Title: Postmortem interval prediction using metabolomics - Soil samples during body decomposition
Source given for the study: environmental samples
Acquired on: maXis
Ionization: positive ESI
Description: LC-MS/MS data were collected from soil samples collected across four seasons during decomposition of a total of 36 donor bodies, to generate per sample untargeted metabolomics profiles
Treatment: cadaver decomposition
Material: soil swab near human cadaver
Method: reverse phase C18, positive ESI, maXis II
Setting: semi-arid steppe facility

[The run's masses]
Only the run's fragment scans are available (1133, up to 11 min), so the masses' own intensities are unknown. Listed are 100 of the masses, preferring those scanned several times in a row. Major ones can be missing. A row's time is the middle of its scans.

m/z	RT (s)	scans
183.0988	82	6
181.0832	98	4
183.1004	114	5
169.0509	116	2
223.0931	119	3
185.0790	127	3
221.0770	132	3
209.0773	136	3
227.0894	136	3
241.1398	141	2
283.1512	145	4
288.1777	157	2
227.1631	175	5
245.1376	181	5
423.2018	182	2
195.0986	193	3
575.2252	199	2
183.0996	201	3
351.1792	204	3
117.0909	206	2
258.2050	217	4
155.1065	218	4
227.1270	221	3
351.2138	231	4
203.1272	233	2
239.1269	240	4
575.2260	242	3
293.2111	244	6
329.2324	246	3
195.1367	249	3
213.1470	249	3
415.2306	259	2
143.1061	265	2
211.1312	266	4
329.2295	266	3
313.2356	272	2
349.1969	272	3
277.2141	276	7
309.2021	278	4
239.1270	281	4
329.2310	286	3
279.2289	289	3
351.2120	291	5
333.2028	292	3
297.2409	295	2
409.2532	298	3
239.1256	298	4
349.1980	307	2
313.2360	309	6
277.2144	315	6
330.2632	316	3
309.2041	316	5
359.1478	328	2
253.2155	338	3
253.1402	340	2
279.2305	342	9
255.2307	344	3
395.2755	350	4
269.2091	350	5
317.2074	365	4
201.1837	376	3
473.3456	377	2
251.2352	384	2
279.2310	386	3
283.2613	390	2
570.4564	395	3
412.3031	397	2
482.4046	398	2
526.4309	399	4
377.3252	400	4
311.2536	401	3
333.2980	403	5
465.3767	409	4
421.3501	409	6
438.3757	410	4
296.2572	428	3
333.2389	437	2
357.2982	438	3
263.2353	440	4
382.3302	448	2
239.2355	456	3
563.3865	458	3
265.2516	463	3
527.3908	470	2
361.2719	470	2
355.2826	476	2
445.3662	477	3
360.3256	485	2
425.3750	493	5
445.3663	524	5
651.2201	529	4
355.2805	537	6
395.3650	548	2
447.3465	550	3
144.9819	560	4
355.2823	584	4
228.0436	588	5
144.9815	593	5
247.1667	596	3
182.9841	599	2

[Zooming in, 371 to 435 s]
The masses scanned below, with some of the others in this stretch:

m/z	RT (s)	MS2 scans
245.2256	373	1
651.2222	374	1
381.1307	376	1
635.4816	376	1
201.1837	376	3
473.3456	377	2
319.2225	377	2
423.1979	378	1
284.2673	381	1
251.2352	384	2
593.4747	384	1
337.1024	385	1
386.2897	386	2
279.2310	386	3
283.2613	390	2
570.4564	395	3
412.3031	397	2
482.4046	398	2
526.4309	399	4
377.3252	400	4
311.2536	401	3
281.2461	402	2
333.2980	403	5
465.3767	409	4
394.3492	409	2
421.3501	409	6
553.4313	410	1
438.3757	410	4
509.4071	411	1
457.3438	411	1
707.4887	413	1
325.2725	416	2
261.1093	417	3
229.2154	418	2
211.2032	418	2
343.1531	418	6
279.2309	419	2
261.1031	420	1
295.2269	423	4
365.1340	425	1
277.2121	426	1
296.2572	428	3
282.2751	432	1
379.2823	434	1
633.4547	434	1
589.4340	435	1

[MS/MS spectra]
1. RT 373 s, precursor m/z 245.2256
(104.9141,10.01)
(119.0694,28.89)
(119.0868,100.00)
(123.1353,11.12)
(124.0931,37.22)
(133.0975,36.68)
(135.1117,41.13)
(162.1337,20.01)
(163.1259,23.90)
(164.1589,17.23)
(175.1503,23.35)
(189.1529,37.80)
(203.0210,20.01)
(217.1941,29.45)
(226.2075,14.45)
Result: Mass differences fit C2H4 to 217.1941.

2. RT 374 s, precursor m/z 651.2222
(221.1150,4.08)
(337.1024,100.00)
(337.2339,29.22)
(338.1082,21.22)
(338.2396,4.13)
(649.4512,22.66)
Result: Ion formula C36H36NaO10+; adduct and structure open.

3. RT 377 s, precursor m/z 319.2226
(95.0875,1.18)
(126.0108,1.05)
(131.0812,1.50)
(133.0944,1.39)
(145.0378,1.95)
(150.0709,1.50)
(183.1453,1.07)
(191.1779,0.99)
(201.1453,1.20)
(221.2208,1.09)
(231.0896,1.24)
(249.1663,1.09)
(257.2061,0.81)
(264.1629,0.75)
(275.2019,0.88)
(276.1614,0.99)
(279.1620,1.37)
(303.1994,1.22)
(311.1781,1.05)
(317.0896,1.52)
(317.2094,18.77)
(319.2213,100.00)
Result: Ion formula C18H32NaO3+; adduct and structure open. Another ion of the same compound would help confirm this.

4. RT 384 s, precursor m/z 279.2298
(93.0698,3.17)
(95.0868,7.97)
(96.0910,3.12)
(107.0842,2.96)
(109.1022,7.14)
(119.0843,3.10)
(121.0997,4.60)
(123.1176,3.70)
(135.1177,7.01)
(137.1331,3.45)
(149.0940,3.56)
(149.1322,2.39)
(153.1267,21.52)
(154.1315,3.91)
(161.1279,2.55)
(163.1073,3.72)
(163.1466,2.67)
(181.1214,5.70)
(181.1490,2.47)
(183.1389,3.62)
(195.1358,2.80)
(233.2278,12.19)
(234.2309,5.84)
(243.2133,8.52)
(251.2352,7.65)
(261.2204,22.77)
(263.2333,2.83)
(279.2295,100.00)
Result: Ion formula C18H31O2+; adduct and structure open.
Annotated peaks:
m/z 93.0698 C7H9+
m/z 95.0868 C7H11+
m/z 107.0842 C8H11+
m/z 109.1022 C8H13+
m/z 119.0843 C9H11+
m/z 121.0997 C9H13+
m/z 123.1176 C9H15+
m/z 135.1177 C10H15+
m/z 137.1331 C10H17+
m/z 149.1322 C11H17+
m/z 153.1267 C10H17O+
m/z 163.1466 C12H19+
m/z 181.1214 C11H17O2+
m/z 183.1389 C11H19O2+
m/z 195.1358 C12H19O2+
m/z 233.2278 C17H29+
m/z 243.2133 C18H27+
m/z 251.2352 C17H31O+
m/z 261.2204 C18H29O+
m/z 279.2295 C18H31O2+ (precursor)

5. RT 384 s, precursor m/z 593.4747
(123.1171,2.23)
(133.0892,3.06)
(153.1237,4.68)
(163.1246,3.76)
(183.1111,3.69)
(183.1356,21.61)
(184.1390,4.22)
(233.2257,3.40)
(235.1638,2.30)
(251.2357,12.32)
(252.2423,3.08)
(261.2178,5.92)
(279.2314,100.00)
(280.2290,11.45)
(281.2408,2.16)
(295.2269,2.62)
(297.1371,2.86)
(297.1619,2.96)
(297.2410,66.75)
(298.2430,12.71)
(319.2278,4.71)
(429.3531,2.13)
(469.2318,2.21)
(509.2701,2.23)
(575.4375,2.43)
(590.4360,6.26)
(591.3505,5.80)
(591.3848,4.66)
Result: Ion formula probably C36H65O6+. Another ion of the same compound would help confirm this.
Annotated peaks:
m/z 251.2357 C17H31O+
m/z 279.2314 C18H31O2+
m/z 297.2410 C18H33O3+
m/z 319.2278 C20H31O3+

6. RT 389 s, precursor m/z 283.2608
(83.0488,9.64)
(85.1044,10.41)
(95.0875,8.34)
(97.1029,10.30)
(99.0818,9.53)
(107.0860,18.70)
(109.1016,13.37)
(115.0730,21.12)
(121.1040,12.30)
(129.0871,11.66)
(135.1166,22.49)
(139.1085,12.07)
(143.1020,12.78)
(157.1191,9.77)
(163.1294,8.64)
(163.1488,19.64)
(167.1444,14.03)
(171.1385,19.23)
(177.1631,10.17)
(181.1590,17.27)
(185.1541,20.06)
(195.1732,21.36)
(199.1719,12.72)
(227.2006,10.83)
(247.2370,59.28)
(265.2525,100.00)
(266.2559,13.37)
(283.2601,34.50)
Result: Ion formula C18H35O2+; adduct and structure open.
Annotated peaks:
m/z 83.0488 C5H7O+
m/z 97.1029 C7H13+
m/z 99.0818 C6H11O+
m/z 107.0860 C8H11+
m/z 109.1016 C8H13+
m/z 135.1166 C10H15+
m/z 167.1444 C11H19O+
m/z 171.1385 C10H19O2+
m/z 181.1590 C12H21O+
m/z 185.1541 C11H21O2+
m/z 195.1732 C13H23O+
m/z 227.2006 C14H27O2+
m/z 265.2525 C18H33O+
m/z 283.2601 C18H35O2+ (precursor)

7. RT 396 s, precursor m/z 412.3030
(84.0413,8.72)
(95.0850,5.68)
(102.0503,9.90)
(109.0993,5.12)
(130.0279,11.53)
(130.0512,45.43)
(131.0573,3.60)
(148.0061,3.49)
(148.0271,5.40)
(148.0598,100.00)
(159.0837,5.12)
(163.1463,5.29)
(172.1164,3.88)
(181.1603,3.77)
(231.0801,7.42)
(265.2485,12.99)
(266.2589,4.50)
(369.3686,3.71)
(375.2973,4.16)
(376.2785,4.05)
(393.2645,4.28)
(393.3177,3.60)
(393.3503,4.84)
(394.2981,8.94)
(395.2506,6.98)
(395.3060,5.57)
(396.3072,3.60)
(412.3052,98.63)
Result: Ion C23H42NO5+, likely [M+H]+ of C23H41NO5; structure open. Class: Carboxylic acids and derivatives.
Annotated peaks:
m/z 95.0850 C7H11+
m/z 109.0993 C8H13+
m/z 130.0512 C5H8NO3+
m/z 148.0598 C5H10NO4+
m/z 163.1463 C12H19+
m/z 394.2981 C23H40NO4+
m/z 412.3052 C23H42NO5+ (precursor)

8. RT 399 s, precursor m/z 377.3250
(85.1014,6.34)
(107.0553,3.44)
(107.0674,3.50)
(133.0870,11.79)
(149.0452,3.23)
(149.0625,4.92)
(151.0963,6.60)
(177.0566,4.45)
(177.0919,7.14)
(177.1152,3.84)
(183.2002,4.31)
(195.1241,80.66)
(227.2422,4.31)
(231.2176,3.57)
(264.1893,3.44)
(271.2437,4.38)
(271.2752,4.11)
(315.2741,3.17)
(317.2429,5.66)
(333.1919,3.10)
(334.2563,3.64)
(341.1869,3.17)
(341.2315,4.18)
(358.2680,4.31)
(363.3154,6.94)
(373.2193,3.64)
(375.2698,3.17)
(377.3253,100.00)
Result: Ion C21H45O5+, likely [M+H]+ of C21H44O5; structure open.
Possible structures for C21H44O5 [M+H]+ (probability):
2-[2-[2-(2-tridecoxyethoxy)ethoxy]ethoxy]ethanol, CCCCCCCCCCCCCOCCOCCOCCOCCO: 29%
2-[2-[2-(2-tridecan-5-yloxyethoxy)ethoxy]ethoxy]ethanol, CCCCCCCCC(CCCC)OCCOCCOCCOCCO: 5%
2-[2-[2-(2-tridecan-6-yloxyethoxy)ethoxy]ethoxy]ethanol, CCCCCCCC(CCCCC)OCCOCCOCCOCCO: 5%
2-[2-[2-(2-tridecan-7-yloxyethoxy)ethoxy]ethoxy]ethanol, CCCCCCC(CCCCCC)OCCOCCOCCOCCO: 4%
none of these: 57%
Annotated peaks:
m/z 85.1014 C6H13+
m/z 151.0963 C6H15O4+
m/z 195.1241 C8H19O5+
m/z 377.3253 C21H45O5+ (precursor)

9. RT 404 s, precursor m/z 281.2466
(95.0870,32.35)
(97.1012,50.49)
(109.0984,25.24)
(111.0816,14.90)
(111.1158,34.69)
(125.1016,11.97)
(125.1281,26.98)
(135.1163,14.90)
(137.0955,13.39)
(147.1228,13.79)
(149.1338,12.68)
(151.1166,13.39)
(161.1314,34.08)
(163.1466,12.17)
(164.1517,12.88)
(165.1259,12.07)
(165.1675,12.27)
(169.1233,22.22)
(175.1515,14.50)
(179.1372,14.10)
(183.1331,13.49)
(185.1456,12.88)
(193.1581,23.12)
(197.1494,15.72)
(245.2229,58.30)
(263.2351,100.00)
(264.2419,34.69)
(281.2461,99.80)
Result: Ion formula C18H33O2+; adduct and structure open.
Annotated peaks:
m/z 95.0870 C7H11+
m/z 97.1012 C7H13+
m/z 111.0816 C7H11O+
m/z 111.1158 C8H15+
m/z 135.1163 C10H15+
m/z 137.0955 C9H13O+
m/z 149.1338 C11H17+
m/z 163.1466 C12H19+
m/z 165.1259 C11H17O+
m/z 169.1233 C10H17O2+
m/z 193.1581 C13H21O+
m/z 263.2351 C18H31O+
m/z 281.2461 C18H33O2+ (precursor)

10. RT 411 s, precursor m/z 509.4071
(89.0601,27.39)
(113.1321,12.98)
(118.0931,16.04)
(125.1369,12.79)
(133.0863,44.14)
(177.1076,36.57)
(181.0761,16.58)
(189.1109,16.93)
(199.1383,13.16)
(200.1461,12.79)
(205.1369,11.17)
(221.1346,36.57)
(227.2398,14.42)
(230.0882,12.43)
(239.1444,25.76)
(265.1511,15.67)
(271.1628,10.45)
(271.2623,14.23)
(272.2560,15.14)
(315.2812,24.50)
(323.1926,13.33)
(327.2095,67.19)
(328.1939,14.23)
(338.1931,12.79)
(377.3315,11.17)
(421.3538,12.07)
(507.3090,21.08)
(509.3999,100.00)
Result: Ion formula probably C27H57O8+. This scan alone may not settle the call.

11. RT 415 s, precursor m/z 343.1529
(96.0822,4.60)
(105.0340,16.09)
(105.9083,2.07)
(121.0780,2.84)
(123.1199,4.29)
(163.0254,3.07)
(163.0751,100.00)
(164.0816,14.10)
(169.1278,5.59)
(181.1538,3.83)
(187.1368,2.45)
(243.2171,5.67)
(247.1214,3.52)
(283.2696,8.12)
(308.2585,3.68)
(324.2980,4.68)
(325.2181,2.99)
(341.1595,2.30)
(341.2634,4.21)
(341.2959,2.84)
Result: [M+H]+ of C20H22O5, probably Di(propylene glycol) dibenzoate, CC(COCC(C)OC(=O)c1ccccc1)OC(=O)c1ccccc1. This scan alone may not settle the call.
Possible structures for C20H22O5 [M+H]+ (probability):
Di(propylene glycol) dibenzoate, CC(COCC(C)OC(=O)c1ccccc1)OC(=O)c1ccccc1: 76%
2-(2-benzoyloxypropoxy)propyl benzoate, CC(COC(=O)c1ccccc1)OCC(C)OC(=O)c1ccccc1: 7%
none of these: 17%
Annotated peaks:
m/z 105.0340 C7H5O+ benzoyl
m/z 163.0751 C10H11O2+ (piece *CC(C)OC(=O)c1ccccc1)

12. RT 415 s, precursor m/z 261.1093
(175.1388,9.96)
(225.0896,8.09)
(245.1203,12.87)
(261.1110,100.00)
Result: Ion formula C13H18NaO4+; adduct and structure open. Another ion of the same compound would help confirm this.

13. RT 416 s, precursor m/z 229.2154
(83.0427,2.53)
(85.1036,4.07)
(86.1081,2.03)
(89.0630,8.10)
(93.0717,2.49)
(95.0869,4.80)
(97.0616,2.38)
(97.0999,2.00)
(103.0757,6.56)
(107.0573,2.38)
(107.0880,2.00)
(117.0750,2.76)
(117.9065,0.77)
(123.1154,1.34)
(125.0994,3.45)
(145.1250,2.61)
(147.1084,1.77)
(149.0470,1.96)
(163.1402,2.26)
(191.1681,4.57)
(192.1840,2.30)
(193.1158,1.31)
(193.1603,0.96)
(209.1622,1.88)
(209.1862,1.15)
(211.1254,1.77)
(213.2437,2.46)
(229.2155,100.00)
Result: Ion C14H29O2+, likely [M+H]+ of C14H28O2; structure open.

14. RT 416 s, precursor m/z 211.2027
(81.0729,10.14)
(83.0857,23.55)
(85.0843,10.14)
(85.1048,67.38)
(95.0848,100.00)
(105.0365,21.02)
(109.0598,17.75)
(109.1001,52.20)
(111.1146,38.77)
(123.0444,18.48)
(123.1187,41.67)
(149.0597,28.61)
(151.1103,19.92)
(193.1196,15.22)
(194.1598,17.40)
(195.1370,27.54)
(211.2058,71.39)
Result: Ion formula C14H27O+; adduct and structure open. This scan alone may not settle the call.

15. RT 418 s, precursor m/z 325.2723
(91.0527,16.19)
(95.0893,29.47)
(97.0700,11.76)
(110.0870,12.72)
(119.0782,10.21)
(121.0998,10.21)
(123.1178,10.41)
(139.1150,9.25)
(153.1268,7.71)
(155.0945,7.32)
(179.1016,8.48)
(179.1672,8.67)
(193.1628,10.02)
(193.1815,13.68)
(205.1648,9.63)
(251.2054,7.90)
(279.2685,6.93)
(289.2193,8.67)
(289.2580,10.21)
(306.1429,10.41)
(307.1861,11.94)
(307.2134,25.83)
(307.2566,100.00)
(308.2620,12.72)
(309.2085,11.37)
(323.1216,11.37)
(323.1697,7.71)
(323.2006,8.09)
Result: Ion formula probably C20H37O3+. This scan alone may not settle the call. Much of the strong signal is not assigned to this ion.

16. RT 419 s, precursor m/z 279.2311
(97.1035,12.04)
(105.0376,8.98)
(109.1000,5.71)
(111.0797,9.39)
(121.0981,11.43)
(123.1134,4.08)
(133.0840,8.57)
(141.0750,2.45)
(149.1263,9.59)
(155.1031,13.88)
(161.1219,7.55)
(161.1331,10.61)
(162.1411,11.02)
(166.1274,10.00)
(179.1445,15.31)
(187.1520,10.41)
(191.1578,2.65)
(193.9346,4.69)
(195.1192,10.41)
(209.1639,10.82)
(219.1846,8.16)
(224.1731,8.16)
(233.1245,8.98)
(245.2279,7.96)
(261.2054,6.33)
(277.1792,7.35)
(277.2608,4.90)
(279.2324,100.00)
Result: Ion formula probably C18H31O2+. This scan alone may not settle the call.

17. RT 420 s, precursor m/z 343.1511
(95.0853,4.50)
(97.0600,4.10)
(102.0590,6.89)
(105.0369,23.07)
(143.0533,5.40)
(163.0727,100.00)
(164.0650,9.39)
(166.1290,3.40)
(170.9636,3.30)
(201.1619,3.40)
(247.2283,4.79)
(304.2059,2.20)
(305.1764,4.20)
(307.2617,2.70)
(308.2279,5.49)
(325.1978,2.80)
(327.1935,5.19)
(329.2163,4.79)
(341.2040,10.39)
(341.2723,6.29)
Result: Ion formula C20H23O5+; adduct and structure open. This scan alone may not settle the call. Much of the strong signal is not assigned to this ion.

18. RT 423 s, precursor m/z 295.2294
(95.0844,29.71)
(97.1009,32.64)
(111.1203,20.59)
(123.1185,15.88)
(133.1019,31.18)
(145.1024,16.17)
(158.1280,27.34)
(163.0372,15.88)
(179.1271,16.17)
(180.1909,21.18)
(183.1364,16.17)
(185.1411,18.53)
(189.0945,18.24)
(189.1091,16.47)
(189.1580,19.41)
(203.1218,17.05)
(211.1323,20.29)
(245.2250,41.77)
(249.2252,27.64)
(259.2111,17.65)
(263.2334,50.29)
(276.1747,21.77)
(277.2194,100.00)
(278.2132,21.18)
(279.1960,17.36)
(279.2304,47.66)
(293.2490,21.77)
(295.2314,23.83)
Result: Ion formula probably C18H31O3+. This scan alone may not settle the call. Much of the strong signal is not assigned to this ion.

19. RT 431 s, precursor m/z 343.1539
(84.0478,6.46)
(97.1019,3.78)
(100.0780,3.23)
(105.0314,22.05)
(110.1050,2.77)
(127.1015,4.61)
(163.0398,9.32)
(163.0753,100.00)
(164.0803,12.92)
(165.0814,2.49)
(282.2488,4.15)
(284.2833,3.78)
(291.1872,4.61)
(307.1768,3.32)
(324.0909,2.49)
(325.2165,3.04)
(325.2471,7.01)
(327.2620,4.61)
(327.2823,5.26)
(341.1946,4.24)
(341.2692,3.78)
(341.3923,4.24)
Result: [M+H]+ of C20H22O5, probably Di(propylene glycol) dibenzoate, CC(COCC(C)OC(=O)c1ccccc1)OC(=O)c1ccccc1. This scan alone may not settle the call.
Possible structures for C20H22O5 [M+H]+ (probability):
Di(propylene glycol) dibenzoate, CC(COCC(C)OC(=O)c1ccccc1)OC(=O)c1ccccc1: 78%
none of these: 22%
Annotated peaks:
m/z 163.0398 C9H7O3+
m/z 163.0753 C10H11O2+ (piece *CC(C)OC(=O)c1ccccc1)

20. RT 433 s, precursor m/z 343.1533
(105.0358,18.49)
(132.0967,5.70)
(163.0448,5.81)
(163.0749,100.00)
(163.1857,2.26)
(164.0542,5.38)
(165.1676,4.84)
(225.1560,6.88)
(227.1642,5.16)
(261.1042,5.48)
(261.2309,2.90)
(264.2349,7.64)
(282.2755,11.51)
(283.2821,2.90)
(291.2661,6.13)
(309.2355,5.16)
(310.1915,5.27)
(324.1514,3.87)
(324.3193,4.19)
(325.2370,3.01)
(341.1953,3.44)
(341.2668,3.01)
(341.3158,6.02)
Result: [M+H]+ of C20H22O5, probably Di(propylene glycol) dibenzoate, CC(COCC(C)OC(=O)c1ccccc1)OC(=O)c1ccccc1.
Possible structures for C20H22O5 [M+H]+ (probability):
Di(propylene glycol) dibenzoate, CC(COCC(C)OC(=O)c1ccccc1)OC(=O)c1ccccc1: 83%
none of these: 17%
Annotated peaks:
m/z 163.0749 C10H11O2+ (piece *CC(C)OC(=O)c1ccccc1)

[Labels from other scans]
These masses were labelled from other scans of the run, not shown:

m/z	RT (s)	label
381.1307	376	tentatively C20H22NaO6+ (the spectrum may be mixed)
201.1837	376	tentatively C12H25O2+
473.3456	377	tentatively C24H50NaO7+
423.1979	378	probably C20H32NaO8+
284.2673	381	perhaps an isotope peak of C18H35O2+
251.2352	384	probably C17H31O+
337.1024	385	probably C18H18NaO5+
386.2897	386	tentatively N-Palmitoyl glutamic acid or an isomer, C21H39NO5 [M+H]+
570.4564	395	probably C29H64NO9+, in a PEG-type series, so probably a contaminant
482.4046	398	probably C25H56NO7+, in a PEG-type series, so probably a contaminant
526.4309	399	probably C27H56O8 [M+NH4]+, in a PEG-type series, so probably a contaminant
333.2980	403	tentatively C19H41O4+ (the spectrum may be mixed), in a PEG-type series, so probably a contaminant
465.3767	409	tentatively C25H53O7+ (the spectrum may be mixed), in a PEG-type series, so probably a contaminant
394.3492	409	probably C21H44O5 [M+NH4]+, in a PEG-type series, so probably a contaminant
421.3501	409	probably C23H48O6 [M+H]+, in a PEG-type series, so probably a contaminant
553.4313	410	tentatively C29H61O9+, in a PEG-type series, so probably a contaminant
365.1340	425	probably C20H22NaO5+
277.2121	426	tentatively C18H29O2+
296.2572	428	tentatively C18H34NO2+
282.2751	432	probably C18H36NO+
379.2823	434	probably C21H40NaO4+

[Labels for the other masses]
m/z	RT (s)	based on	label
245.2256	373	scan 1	unknown
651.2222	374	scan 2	C36H36NaO10+
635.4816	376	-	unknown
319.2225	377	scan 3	probably C18H32NaO3+
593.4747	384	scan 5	tentatively C36H65O6+
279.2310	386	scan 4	C18H31O2+
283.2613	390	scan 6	C18H35O2+
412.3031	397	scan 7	probably C23H41NO5 [M+H]+
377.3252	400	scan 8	probably C21H44O5 [M+H]+, in a PEG-type series, so probably a contaminant
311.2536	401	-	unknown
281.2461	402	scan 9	C18H33O2+
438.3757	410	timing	probably [M+NH4]+ of the molecule that gives 421.3501 (C23H48O6), in a PEG-type series, so probably a contaminant
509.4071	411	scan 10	tentatively C27H57O8+, in a PEG-type series, so probably a contaminant
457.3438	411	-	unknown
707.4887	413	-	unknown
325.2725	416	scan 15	tentatively C20H37O3+ (the spectrum may be mixed)
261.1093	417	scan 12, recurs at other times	probably C13H18NaO4+ (perhaps background, or a peak's tail)
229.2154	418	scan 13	probably C14H28O2 [M+H]+
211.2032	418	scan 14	probably C14H27O+
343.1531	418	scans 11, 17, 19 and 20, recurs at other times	likely Di(propylene glycol) dibenzoate, C20H22O5 [M+H]+, usually a lab contaminant (perhaps background, or a peak's tail)
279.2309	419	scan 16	tentatively C18H31O2+
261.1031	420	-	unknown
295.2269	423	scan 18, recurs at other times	tentatively C18H31O3+ (the spectrum may be mixed) (perhaps background, or a peak's tail)
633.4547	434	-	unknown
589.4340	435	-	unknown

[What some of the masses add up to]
- At 409 s, 2 masses probably come from one molecule, C23H48O6, in a PEG-type series, so probably a contaminant: 421.3501 [M+H]+ and 438.3757 [M+NH4]+.